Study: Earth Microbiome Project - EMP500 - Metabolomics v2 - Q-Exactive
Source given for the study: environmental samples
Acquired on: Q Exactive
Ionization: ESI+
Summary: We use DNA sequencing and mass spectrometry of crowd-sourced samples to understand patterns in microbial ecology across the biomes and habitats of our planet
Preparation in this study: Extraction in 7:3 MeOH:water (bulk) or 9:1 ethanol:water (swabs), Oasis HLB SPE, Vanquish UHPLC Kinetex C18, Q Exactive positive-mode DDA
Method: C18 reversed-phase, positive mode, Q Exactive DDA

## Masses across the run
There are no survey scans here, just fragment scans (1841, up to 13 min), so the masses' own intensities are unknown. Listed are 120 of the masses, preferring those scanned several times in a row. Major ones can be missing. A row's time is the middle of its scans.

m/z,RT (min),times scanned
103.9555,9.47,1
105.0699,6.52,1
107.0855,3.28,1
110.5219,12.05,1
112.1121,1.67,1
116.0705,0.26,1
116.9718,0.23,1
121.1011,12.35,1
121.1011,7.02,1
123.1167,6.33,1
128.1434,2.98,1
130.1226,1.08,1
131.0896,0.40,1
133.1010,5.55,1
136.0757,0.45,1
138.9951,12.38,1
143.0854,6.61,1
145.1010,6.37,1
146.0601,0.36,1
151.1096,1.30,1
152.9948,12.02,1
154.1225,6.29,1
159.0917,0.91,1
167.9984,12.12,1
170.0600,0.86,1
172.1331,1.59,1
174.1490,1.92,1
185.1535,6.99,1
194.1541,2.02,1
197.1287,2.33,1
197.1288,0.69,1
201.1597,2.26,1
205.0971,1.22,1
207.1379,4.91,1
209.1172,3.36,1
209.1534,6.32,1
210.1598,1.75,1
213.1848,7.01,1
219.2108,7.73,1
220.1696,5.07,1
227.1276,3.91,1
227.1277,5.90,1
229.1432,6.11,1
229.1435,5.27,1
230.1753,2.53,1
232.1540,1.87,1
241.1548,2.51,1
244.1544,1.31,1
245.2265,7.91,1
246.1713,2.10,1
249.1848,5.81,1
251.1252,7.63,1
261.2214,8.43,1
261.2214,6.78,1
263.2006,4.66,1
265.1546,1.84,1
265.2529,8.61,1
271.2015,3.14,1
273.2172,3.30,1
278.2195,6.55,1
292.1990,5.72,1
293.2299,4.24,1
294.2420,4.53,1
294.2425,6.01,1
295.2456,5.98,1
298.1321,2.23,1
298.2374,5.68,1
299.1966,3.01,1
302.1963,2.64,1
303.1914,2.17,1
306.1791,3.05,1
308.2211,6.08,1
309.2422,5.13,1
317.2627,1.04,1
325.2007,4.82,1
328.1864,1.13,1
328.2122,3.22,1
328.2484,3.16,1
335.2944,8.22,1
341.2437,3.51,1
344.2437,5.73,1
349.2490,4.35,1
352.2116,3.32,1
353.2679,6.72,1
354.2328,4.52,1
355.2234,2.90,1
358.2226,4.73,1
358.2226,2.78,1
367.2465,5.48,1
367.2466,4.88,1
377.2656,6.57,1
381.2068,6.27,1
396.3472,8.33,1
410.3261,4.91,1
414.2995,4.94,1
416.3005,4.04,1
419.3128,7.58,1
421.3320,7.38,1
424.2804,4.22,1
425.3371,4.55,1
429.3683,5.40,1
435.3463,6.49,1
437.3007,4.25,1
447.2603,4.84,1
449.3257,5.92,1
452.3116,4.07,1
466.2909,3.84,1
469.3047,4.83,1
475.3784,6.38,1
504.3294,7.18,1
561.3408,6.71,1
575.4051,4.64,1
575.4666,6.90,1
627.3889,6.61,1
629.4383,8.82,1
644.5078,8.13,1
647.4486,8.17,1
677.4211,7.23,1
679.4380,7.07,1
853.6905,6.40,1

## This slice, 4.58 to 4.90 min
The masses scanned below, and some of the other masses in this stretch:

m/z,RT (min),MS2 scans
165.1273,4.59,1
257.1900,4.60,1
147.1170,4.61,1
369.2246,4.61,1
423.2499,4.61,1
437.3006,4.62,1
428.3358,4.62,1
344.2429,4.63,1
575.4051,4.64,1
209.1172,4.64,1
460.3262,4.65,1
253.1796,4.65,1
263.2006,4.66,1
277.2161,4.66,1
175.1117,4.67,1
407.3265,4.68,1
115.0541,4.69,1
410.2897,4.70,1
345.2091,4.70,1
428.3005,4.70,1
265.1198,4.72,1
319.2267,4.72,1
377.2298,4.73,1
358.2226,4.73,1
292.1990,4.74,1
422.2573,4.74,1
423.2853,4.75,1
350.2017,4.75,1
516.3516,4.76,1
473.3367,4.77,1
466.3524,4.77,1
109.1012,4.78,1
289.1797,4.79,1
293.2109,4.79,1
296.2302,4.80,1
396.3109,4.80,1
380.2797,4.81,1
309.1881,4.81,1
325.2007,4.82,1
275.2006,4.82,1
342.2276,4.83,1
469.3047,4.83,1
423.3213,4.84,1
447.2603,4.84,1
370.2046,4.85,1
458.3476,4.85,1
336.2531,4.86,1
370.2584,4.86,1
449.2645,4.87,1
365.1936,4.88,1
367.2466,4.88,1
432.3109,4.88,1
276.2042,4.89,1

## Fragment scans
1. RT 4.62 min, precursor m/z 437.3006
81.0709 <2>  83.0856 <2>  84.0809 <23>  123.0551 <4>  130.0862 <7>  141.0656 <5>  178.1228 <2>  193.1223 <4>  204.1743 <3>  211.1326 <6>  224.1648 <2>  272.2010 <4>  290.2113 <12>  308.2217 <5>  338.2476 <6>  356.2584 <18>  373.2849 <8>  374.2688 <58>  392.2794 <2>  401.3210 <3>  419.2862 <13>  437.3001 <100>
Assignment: Best ion formula, uncertain: C24H41N2O5+. A better scan would help confirm this. Estimated probability 0.74.
Assigned peaks: m/z 83.0856 C6H11+ | m/z 84.0809 C5H10N+ | m/z 123.0551 C6H7N2O+ | m/z 130.0862 C6H12NO2+ | m/z 141.0656 C6H9N2O2+ | m/z 193.1223 C12H17O2+ | m/z 204.1743 C14H22N+ | m/z 211.1326 C12H19O3+ | m/z 272.2010 C18H26NO+ | m/z 290.2113 C18H28NO2+ | m/z 308.2217 C18H30NO3+ | m/z 338.2476 C23H32NO+ | m/z 356.2584 C23H34NO2+ | m/z 373.2849 C23H37N2O2+ (loss of CH2O2 + H2O) | m/z 374.2688 C23H36NO3+ (loss of CH5NO2) | m/z 392.2794 C23H38NO4+ (loss of CH3NO) | m/z 437.3001 precursor

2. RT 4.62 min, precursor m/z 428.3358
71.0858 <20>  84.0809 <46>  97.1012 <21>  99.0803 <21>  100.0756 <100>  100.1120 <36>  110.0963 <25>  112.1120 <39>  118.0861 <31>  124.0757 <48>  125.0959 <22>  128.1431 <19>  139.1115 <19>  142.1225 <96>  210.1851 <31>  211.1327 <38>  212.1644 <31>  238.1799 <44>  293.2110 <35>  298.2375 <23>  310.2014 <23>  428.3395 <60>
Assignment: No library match. Formula candidates: C24H46NO5+, score 0.35. By mass alone: 142.1225 C8H16NO+, 139.1115 C9H15O+, 128.1431 C8H18N+, 125.0959 C8H13O+, 124.0757 C7H10NO+, 118.0861 C5H12NO2+, 112.1120 C7H14N+, 110.0963 C7H12N+, 100.1120 C6H14N+, 100.0756 C5H10NO+, 99.0803 C6H11O+, 97.1012 C7H13+, 84.0809 C5H10N+, 71.0858 C5H11+.

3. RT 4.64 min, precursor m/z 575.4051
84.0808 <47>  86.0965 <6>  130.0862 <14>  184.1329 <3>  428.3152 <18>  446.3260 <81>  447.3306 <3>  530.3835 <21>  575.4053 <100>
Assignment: Best ion formula, uncertain: C33H55N2O6+. Estimated probability 0.67.
Assigned peaks: m/z 84.0808 C5H10N+ | m/z 86.0965 C5H12N+ | m/z 130.0862 C6H12NO2+ | m/z 184.1329 C10H18NO2+ | m/z 428.3152 C27H42NO3+ | m/z 446.3260 C27H44NO4+ | m/z 530.3835 C32H52NO5+ (loss of CH3NO) | m/z 575.4053 precursor

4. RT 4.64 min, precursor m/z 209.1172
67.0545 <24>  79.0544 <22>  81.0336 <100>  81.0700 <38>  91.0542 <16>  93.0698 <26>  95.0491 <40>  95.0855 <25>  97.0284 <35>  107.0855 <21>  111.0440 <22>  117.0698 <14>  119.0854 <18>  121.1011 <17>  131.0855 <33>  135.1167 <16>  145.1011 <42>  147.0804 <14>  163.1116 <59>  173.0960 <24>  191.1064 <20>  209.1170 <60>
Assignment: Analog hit: FA 18:3;O2 | [M+H-H2O]+ | delta -84.0939 | -C6H12. Ion formula C12H17O3+. The scaffold is a hypothesis.
Assigned peaks: m/z 67.0545 C5H7+ | m/z 79.0544 C6H7+ | m/z 81.0336 C5H5O+ | m/z 81.0700 C6H9+ | m/z 91.0542 C7H7+ | m/z 93.0698 C7H9+ | m/z 95.0491 C6H7O+ | m/z 95.0855 C7H11+ | m/z 107.0855 C8H11+ | m/z 117.0698 C9H9+ (loss of C3H8O3) | m/z 119.0854 C9H11+ (loss of C3H6O3) | m/z 131.0855 C10H11+ (loss of C2H6O3) | m/z 135.1167 C10H15+ (loss of C2H2O3) | m/z 145.1011 C11H13+ (loss of CH2O2 + H2O) | m/z 147.0804 C10H11O+ (loss of C2H6O2) | m/z 163.1116 C11H15O+ (loss of CH2O2) | m/z 191.1064 C12H15O2+ (loss of H2O) | m/z 209.1170 precursor

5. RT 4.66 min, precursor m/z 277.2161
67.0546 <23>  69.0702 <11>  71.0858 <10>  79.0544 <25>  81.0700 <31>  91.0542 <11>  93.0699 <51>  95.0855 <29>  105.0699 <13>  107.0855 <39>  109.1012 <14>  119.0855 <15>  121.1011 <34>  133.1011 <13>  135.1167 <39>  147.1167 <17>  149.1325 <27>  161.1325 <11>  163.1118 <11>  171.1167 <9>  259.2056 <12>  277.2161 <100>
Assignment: The ion is C18H29O2+. Estimated probability 1.00.
Assigned peaks: m/z 67.0546 C5H7+ | m/z 69.0702 C5H9+ | m/z 71.0858 C5H11+ | m/z 79.0544 C6H7+ | m/z 81.0700 C6H9+ | m/z 91.0542 C7H7+ | m/z 93.0699 C7H9+ | m/z 95.0855 C7H11+ | m/z 105.0699 C8H9+ | m/z 107.0855 C8H11+ | m/z 109.1012 C8H13+ | m/z 119.0855 C9H11+ | m/z 135.1167 C10H15+ | m/z 147.1167 C11H15+ | m/z 149.1325 C11H17+ | m/z 161.1325 C12H17+ | m/z 163.1118 C11H15O+ | m/z 259.2056 C18H27O+ (loss of H2O) | m/z 277.2161 precursor

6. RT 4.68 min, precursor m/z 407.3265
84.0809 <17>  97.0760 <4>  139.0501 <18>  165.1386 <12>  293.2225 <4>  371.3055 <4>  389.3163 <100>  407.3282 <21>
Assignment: The ion is C24H43N2O3+. Estimated probability 0.99.
Assigned peaks: m/z 84.0809 C5H10N+ | m/z 139.0501 C6H7N2O2+ | m/z 165.1386 C10H17N2+ | m/z 293.2225 C17H29N2O2+ | m/z 389.3163 C24H41N2O2+ (loss of H2O) | m/z 407.3282 precursor

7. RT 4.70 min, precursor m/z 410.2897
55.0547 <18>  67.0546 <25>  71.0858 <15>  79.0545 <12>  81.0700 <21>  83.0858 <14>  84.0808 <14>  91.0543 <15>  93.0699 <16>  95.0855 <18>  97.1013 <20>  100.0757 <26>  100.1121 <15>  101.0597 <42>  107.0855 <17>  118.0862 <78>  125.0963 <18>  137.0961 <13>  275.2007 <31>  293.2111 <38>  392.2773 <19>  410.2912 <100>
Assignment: Likely formula C23H39NO5 ([M+H]+, ion C23H40NO5+). Estimated probability 0.82.
Assigned peaks: m/z 55.0547 C4H7+ | m/z 67.0546 C5H7+ | m/z 71.0858 C5H11+ | m/z 79.0545 C6H7+ | m/z 81.0700 C6H9+ | m/z 83.0858 C6H11+ | m/z 84.0808 C5H10N+ | m/z 91.0543 C7H7+ | m/z 93.0699 C7H9+ | m/z 95.0855 C7H11+ | m/z 97.1013 C7H13+ | m/z 100.0757 C5H10NO+ | m/z 100.1121 C6H14N+ | m/z 101.0597 C5H9O2+ | m/z 107.0855 C8H11+ | m/z 118.0862 C5H12NO2+ | m/z 125.0963 C8H13O+ | m/z 137.0961 C9H13O+ | m/z 275.2007 C18H27O2+ | m/z 293.2111 C18H29O3+ | m/z 410.2912 precursor

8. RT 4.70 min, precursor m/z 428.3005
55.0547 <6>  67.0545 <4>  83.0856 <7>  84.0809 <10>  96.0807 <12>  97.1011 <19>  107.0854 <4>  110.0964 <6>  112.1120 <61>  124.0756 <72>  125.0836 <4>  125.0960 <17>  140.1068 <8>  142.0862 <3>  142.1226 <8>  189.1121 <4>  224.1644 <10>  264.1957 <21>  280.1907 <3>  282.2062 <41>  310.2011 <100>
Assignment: Best ion formula, uncertain: C23H42NO6+. Estimated probability 0.84.
Assigned peaks: m/z 55.0547 C4H7+ | m/z 67.0545 C5H7+ | m/z 83.0856 C6H11+ | m/z 84.0809 C5H10N+ | m/z 96.0807 C6H10N+ | m/z 97.1011 C7H13+ | m/z 107.0854 C8H11+ | m/z 110.0964 C7H12N+ | m/z 112.1120 C7H14N+ | m/z 124.0756 C7H10NO+ | m/z 125.0960 C8H13O+ | m/z 140.1068 C8H14NO+ | m/z 142.1226 C8H16NO+ | m/z 189.1121 C9H17O4+ | m/z 224.1644 C13H22NO2+ | m/z 264.1957 C16H26NO2+ | m/z 282.2062 C16H28NO3+ | m/z 310.2011 C17H28NO4+

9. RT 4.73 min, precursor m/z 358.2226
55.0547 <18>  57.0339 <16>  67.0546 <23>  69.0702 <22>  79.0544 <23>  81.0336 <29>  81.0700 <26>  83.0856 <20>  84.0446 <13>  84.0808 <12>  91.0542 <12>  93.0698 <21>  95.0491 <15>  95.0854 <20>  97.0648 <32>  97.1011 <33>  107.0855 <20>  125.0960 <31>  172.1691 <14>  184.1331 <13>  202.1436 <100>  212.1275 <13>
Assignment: The ion is C18H32NO6+. Estimated probability 0.97.
Assigned peaks: m/z 55.0547 C4H7+ | m/z 57.0339 C3H5O+ | m/z 67.0546 C5H7+ | m/z 69.0702 C5H9+ | m/z 79.0544 C6H7+ | m/z 81.0336 C5H5O+ | m/z 81.0700 C6H9+ | m/z 83.0856 C6H11+ | m/z 91.0542 C7H7+ | m/z 93.0698 C7H9+ | m/z 95.0491 C6H7O+ | m/z 95.0854 C7H11+ | m/z 97.0648 C6H9O+ | m/z 97.1011 C7H13+ | m/z 107.0855 C8H11+ | m/z 125.0960 C8H13O+ | m/z 172.1691 C10H22NO+ | m/z 184.1331 C10H18NO2+ | m/z 202.1436 C10H20NO3+ | m/z 212.1275 C11H18NO3+

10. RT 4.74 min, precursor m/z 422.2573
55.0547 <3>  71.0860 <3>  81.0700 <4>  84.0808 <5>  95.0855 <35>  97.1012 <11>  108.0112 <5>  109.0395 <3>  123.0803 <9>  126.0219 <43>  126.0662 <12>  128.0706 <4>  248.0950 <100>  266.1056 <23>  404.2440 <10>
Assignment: Best ion formula, uncertain: C20H40NO6S+. A better scan would help confirm this. Estimated probability 0.70.
Assigned peaks: m/z 84.0808 C5H10N+ | m/z 95.0855 C7H11+ | m/z 97.1012 C7H13+ | m/z 108.0112 C2H6NO2S+ | m/z 123.0803 C8H11O+ | m/z 126.0219 C2H8NO3S+ | m/z 248.0950 C10H18NO4S+ | m/z 266.1056 C10H20NO5S+

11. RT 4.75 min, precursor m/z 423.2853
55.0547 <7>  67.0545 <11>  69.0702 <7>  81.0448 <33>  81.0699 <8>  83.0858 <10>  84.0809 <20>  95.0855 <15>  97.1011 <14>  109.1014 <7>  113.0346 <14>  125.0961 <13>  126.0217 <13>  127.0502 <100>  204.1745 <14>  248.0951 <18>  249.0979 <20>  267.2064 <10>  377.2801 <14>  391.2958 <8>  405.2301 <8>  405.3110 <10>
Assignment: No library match. Formula candidates: C23H39N2O5+, score 0.89. If right, neutral C23H38N2O5, [M+H]+. If C23H39N2O5+: fragment formulas: 377.2801 C22H37N2O3+, 267.2064 C15H27N2O2+, 204.1745 C14H22N+, 127.0502 C5H7N2O2+, 125.0961 C8H13O+, 113.0346 C4H5N2O2+, 109.1014 C8H13+, 97.1011 C7H13+, 95.0855 C7H11+, 84.0809 C5H10N+, 83.0858 C6H11+, 81.0699 C6H9+, 81.0448 C4H5N2+, 69.0702 C5H9+, 67.0545 C5H7+, 55.0547 C4H7+. Losses from the precursor: CH2O2 to 377.2801.

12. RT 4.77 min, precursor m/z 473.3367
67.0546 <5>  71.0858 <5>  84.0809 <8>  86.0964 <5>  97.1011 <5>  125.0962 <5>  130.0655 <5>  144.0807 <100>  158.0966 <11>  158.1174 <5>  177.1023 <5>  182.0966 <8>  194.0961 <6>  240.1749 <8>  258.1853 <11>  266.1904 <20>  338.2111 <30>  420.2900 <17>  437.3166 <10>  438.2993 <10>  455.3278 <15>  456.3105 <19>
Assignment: The ion is C28H45N2O4+. Estimated probability 0.95.
Assigned peaks: m/z 67.0546 C5H7+ | m/z 71.0858 C5H11+ | m/z 84.0809 C5H10N+ | m/z 86.0964 C5H12N+ | m/z 97.1011 C7H13+ | m/z 125.0962 C8H13O+ | m/z 130.0655 C9H8N+ | m/z 144.0807 C10H10N+ | m/z 158.0966 C11H12N+ | m/z 158.1174 C8H16NO2+ | m/z 177.1023 C10H13N2O+ | m/z 182.0966 C13H12N+ | m/z 194.0961 C14H12N+ | m/z 240.1749 C17H22N+ | m/z 258.1853 C17H24NO+ | m/z 266.1904 C19H24N+ | m/z 420.2900 C28H38NO2+ (loss of 2 H2O + NH3) | m/z 437.3166 C28H41N2O2+ (loss of 2 H2O) | m/z 438.2993 C28H40NO3+ (loss of H2O + NH3) | m/z 455.3278 C28H43N2O3+ (loss of H2O) | m/z 456.3105 C28H42NO4+ (loss of NH3)

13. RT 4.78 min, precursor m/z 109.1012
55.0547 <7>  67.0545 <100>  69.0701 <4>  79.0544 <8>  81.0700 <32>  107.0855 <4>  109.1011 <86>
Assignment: The ion is C8H13+. Estimated probability 1.00.
Assigned peaks: m/z 55.0547 C4H7+ (loss of C4H6) | m/z 67.0545 C5H7+ (loss of C3H6) | m/z 79.0544 C6H7+ (loss of C2H6) | m/z 81.0700 C6H9+ (loss of C2H4) | m/z 109.1011 precursor

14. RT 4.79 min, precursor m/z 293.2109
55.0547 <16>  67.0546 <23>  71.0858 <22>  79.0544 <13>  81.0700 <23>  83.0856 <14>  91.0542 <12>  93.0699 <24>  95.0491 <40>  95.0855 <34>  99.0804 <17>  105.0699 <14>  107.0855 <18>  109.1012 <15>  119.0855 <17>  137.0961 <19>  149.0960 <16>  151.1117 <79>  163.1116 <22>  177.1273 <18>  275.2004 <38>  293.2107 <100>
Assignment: Formula only (level 4): ion C18H29O3+; adduct uncertain.
Assigned peaks: m/z 55.0547 C4H7+ | m/z 67.0546 C5H7+ | m/z 71.0858 C5H11+ | m/z 79.0544 C6H7+ | m/z 81.0700 C6H9+ | m/z 83.0856 C6H11+ | m/z 91.0542 C7H7+ | m/z 93.0699 C7H9+ | m/z 95.0491 C6H7O+ | m/z 95.0855 C7H11+ | m/z 99.0804 C6H11O+ | m/z 105.0699 C8H9+ | m/z 107.0855 C8H11+ | m/z 109.1012 C8H13+ | m/z 119.0855 C9H11+ | m/z 137.0961 C9H13O+ | m/z 149.0960 C10H13O+ | m/z 151.1117 C10H15O+ | m/z 163.1116 C11H15O+ | m/z 177.1273 C12H17O+ | m/z 275.2004 C18H27O2+ (loss of H2O) | m/z 293.2107 precursor

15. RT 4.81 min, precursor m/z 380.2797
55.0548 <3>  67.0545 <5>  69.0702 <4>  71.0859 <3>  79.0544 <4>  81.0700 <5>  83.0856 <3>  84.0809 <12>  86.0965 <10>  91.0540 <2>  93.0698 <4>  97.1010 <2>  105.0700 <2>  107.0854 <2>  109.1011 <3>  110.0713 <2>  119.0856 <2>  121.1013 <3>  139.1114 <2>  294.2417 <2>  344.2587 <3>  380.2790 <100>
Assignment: The ion is C22H38NO4+. Estimated probability 0.99.
Assigned peaks: m/z 55.0548 C4H7+ | m/z 67.0545 C5H7+ | m/z 69.0702 C5H9+ | m/z 71.0859 C5H11+ | m/z 79.0544 C6H7+ | m/z 81.0700 C6H9+ | m/z 83.0856 C6H11+ | m/z 84.0809 C5H10N+ | m/z 86.0965 C5H12N+ | m/z 91.0540 C7H7+ | m/z 93.0698 C7H9+ | m/z 97.1010 C7H13+ | m/z 105.0700 C8H9+ | m/z 107.0854 C8H11+ | m/z 109.1011 C8H13+ | m/z 119.0856 C9H11+ | m/z 139.1114 C9H15O+ | m/z 294.2417 C18H32NO2+ (loss of C4H6O2) | m/z 344.2587 C22H34NO2+ (loss of 2 H2O) | m/z 380.2790 precursor

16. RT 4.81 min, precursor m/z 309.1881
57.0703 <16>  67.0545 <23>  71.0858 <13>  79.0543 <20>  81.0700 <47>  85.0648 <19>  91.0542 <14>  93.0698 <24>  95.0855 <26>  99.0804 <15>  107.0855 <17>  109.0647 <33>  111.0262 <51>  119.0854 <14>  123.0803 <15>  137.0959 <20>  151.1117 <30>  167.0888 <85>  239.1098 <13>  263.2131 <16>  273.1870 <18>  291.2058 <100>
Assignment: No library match. No formula scored well. By mass alone: 151.1117 C10H15O+, 137.0959 C9H13O+, 123.0803 C8H11O+, 119.0854 C9H11+, 109.0647 C7H9O+, 107.0855 C8H11+, 99.0804 C6H11O+, 95.0855 C7H11+, 93.0698 C7H9+, 91.0542 C7H7+, 85.0648 C5H9O+, 81.0700 C6H9+, 79.0543 C6H7+, 71.0858 C5H11+, 67.0545 C5H7+, 57.0703 C4H9+.

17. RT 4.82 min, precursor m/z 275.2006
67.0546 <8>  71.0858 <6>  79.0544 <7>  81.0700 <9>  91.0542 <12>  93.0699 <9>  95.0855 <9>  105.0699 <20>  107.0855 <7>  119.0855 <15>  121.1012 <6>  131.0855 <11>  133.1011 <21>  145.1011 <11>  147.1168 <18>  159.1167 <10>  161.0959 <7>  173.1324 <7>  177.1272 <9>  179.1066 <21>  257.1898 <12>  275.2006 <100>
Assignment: The ion is C18H27O2+. Estimated probability 1.00. Class: Fatty Acyls.
Assigned peaks: m/z 67.0546 C5H7+ | m/z 71.0858 C5H11+ | m/z 79.0544 C6H7+ | m/z 81.0700 C6H9+ | m/z 91.0542 C7H7+ | m/z 93.0699 C7H9+ | m/z 95.0855 C7H11+ | m/z 105.0699 C8H9+ | m/z 107.0855 C8H11+ | m/z 119.0855 C9H11+ | m/z 131.0855 C10H11+ | m/z 145.1011 C11H13+ | m/z 147.1168 C11H15+ | m/z 159.1167 C12H15+ | m/z 161.0959 C11H13O+ | m/z 173.1324 C13H17+ | m/z 177.1272 C12H17O+ (loss of C6H10O) | m/z 179.1066 C11H15O2+ (loss of C7H12) | m/z 257.1898 C18H25O+ (loss of H2O) | m/z 275.2006 precursor

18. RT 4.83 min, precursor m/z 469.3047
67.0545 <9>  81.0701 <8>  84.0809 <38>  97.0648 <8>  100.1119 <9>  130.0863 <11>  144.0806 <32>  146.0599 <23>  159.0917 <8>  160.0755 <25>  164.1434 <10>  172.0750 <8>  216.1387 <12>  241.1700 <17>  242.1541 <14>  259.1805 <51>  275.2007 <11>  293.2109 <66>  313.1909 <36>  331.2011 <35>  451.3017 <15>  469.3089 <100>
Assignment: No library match. Formula candidates: C28H41N2O4+, score 0.09. By mass alone: 164.1434 C11H18N+, 159.0917 C10H11N2+, 144.0806 C10H10N+, 130.0863 C6H12NO2+, 100.1119 C6H14N+, 97.0648 C6H9O+, 84.0809 C5H10N+, 81.0701 C6H9+, 67.0545 C5H7+.

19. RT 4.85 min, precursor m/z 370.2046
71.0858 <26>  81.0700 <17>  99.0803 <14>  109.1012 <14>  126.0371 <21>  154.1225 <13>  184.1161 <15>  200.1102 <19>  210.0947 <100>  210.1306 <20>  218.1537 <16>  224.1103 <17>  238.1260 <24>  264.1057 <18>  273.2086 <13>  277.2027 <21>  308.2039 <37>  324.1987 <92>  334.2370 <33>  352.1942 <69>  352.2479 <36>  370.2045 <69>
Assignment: Best ion formula, uncertain: C19H32NO4S+. Estimated probability 0.82.
Assigned peaks: m/z 71.0858 C5H11+ | m/z 81.0700 C6H9+ | m/z 99.0803 C6H11O+ | m/z 109.1012 C8H13+ | m/z 126.0371 C6H8NS+ | m/z 154.1225 C9H16NO+ | m/z 184.1161 C10H18NS+ | m/z 200.1102 C10H18NOS+ | m/z 210.0947 C11H16NOS+ | m/z 210.1306 C12H20NS+ | m/z 218.1537 C14H20NO+ | m/z 224.1103 C12H18NOS+ | m/z 238.1260 C13H20NOS+ | m/z 273.2086 C18H27NO+• | m/z 277.2027 C17H27NO2+• | m/z 308.2039 C18H30NOS+ (loss of CH2O3) | m/z 324.1987 C18H30NO2S+ (loss of CH2O2) | m/z 352.1942 C19H30NO3S+ (loss of H2O) | m/z 370.2045 precursor

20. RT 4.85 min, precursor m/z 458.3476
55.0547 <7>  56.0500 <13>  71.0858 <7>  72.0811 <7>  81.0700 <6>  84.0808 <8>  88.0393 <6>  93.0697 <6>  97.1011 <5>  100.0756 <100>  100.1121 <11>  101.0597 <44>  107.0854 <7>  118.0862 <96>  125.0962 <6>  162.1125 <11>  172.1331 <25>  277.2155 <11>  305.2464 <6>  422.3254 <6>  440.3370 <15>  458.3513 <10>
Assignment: Best ion formula, uncertain: C25H48NO6+. Estimated probability 0.51.
Assigned peaks: m/z 55.0547 C4H7+ | m/z 56.0500 C3H6N+ | m/z 71.0858 C5H11+ | m/z 72.0811 C4H10N+ | m/z 81.0700 C6H9+ | m/z 84.0808 C5H10N+ | m/z 88.0393 C3H6NO2+ | m/z 93.0697 C7H9+ | m/z 97.1011 C7H13+ | m/z 100.0756 C5H10NO+ | m/z 100.1121 C6H14N+ | m/z 101.0597 C5H9O2+ | m/z 107.0854 C8H11+ | m/z 118.0862 C5H12NO2+ | m/z 125.0962 C8H13O+ | m/z 162.1125 C7H16NO3+ | m/z 172.1331 C9H18NO2+ | m/z 422.3254 C25H44NO4+ (loss of 2 H2O) | m/z 440.3370 C25H46NO5+ (loss of H2O) | m/z 458.3513 precursor

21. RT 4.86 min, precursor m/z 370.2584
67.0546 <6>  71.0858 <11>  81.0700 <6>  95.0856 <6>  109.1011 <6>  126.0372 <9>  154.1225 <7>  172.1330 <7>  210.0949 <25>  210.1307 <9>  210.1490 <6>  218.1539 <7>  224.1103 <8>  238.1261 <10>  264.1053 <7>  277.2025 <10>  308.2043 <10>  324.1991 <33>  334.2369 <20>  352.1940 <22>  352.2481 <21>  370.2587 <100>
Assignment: The ion is C20H36NO5+. A better scan would help confirm this. Estimated probability 0.97.
Assigned peaks: m/z 67.0546 C5H7+ | m/z 71.0858 C5H11+ | m/z 81.0700 C6H9+ | m/z 95.0856 C7H11+ | m/z 109.1011 C8H13+ | m/z 154.1225 C9H16NO+ | m/z 172.1330 C9H18NO2+ | m/z 210.1490 C12H20NO2+ | m/z 277.2025 C17H27NO2+• | m/z 334.2369 C20H32NO3+ (loss of 2 H2O) | m/z 352.2481 C20H34NO4+ (loss of H2O) | m/z 370.2587 precursor

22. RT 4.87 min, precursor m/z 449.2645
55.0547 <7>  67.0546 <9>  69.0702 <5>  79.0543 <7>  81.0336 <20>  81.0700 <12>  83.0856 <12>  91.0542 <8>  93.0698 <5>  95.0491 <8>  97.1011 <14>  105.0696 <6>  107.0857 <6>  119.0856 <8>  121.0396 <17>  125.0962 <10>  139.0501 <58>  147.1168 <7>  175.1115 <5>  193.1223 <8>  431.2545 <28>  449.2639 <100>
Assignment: Best ion formula, uncertain: C27H38NaO4+. Another ion of the same compound would help confirm this. Estimated probability 0.66.
Assigned peaks: m/z 55.0547 C4H7+ | m/z 67.0546 C5H7+ | m/z 69.0702 C5H9+ | m/z 79.0543 C6H7+ | m/z 81.0336 C5H5O+ | m/z 81.0700 C6H9+ | m/z 83.0856 C6H11+ | m/z 91.0542 C7H7+ | m/z 93.0698 C7H9+ | m/z 95.0491 C6H7O+ | m/z 97.1011 C7H13+ | m/z 105.0696 C8H9+ | m/z 107.0857 C8H11+ | m/z 119.0856 C9H11+ | m/z 125.0962 C8H13O+ | m/z 147.1168 C11H15+ | m/z 175.1115 C12H15O+ | m/z 193.1223 C12H17O2+ | m/z 431.2545 C27H36NaO3+ (loss of H2O) | m/z 449.2639 precursor

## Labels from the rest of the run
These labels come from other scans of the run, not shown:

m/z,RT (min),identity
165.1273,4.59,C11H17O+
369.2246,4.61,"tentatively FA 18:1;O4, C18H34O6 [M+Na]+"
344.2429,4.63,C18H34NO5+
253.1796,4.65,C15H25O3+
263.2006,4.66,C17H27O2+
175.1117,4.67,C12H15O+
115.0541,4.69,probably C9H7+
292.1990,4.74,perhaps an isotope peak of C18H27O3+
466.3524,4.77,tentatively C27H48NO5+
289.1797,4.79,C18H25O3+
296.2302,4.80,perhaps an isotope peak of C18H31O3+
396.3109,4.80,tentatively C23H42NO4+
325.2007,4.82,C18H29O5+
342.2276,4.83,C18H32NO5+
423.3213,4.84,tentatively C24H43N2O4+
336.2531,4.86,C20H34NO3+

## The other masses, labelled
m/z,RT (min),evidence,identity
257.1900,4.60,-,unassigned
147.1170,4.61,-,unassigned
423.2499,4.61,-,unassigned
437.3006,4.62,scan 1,tentatively C24H41N2O5+
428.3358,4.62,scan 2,unassigned
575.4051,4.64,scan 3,tentatively C33H55N2O6+
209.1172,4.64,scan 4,C12H17O3+
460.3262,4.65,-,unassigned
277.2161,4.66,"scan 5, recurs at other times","C18H29O2+ (perhaps background, or a peak's tail)"
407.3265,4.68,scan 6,C24H43N2O3+
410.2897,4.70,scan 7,probably C23H39NO5 [M+H]+
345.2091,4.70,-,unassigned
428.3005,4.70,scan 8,tentatively C23H42NO6+
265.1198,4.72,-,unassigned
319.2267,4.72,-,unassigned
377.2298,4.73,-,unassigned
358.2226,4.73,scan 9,C18H32NO6+
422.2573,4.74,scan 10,tentatively C20H40NO6S+
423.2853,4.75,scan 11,unassigned
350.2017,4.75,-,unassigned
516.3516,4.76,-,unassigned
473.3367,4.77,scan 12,C28H45N2O4+
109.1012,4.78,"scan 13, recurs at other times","C8H13+ (perhaps background, or a peak's tail)"
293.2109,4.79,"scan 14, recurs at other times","C18H29O3+ (perhaps background, or a peak's tail)"
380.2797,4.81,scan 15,C22H38NO4+
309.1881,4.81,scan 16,unassigned
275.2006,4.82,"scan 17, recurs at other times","C18H27O2+ (perhaps background, or a peak's tail)"
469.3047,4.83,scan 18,unassigned
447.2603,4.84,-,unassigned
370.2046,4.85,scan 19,tentatively C19H32NO4S+
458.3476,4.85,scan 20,tentatively C25H48NO6+
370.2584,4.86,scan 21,probably C20H36NO5+
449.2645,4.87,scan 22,tentatively C27H38NaO4+
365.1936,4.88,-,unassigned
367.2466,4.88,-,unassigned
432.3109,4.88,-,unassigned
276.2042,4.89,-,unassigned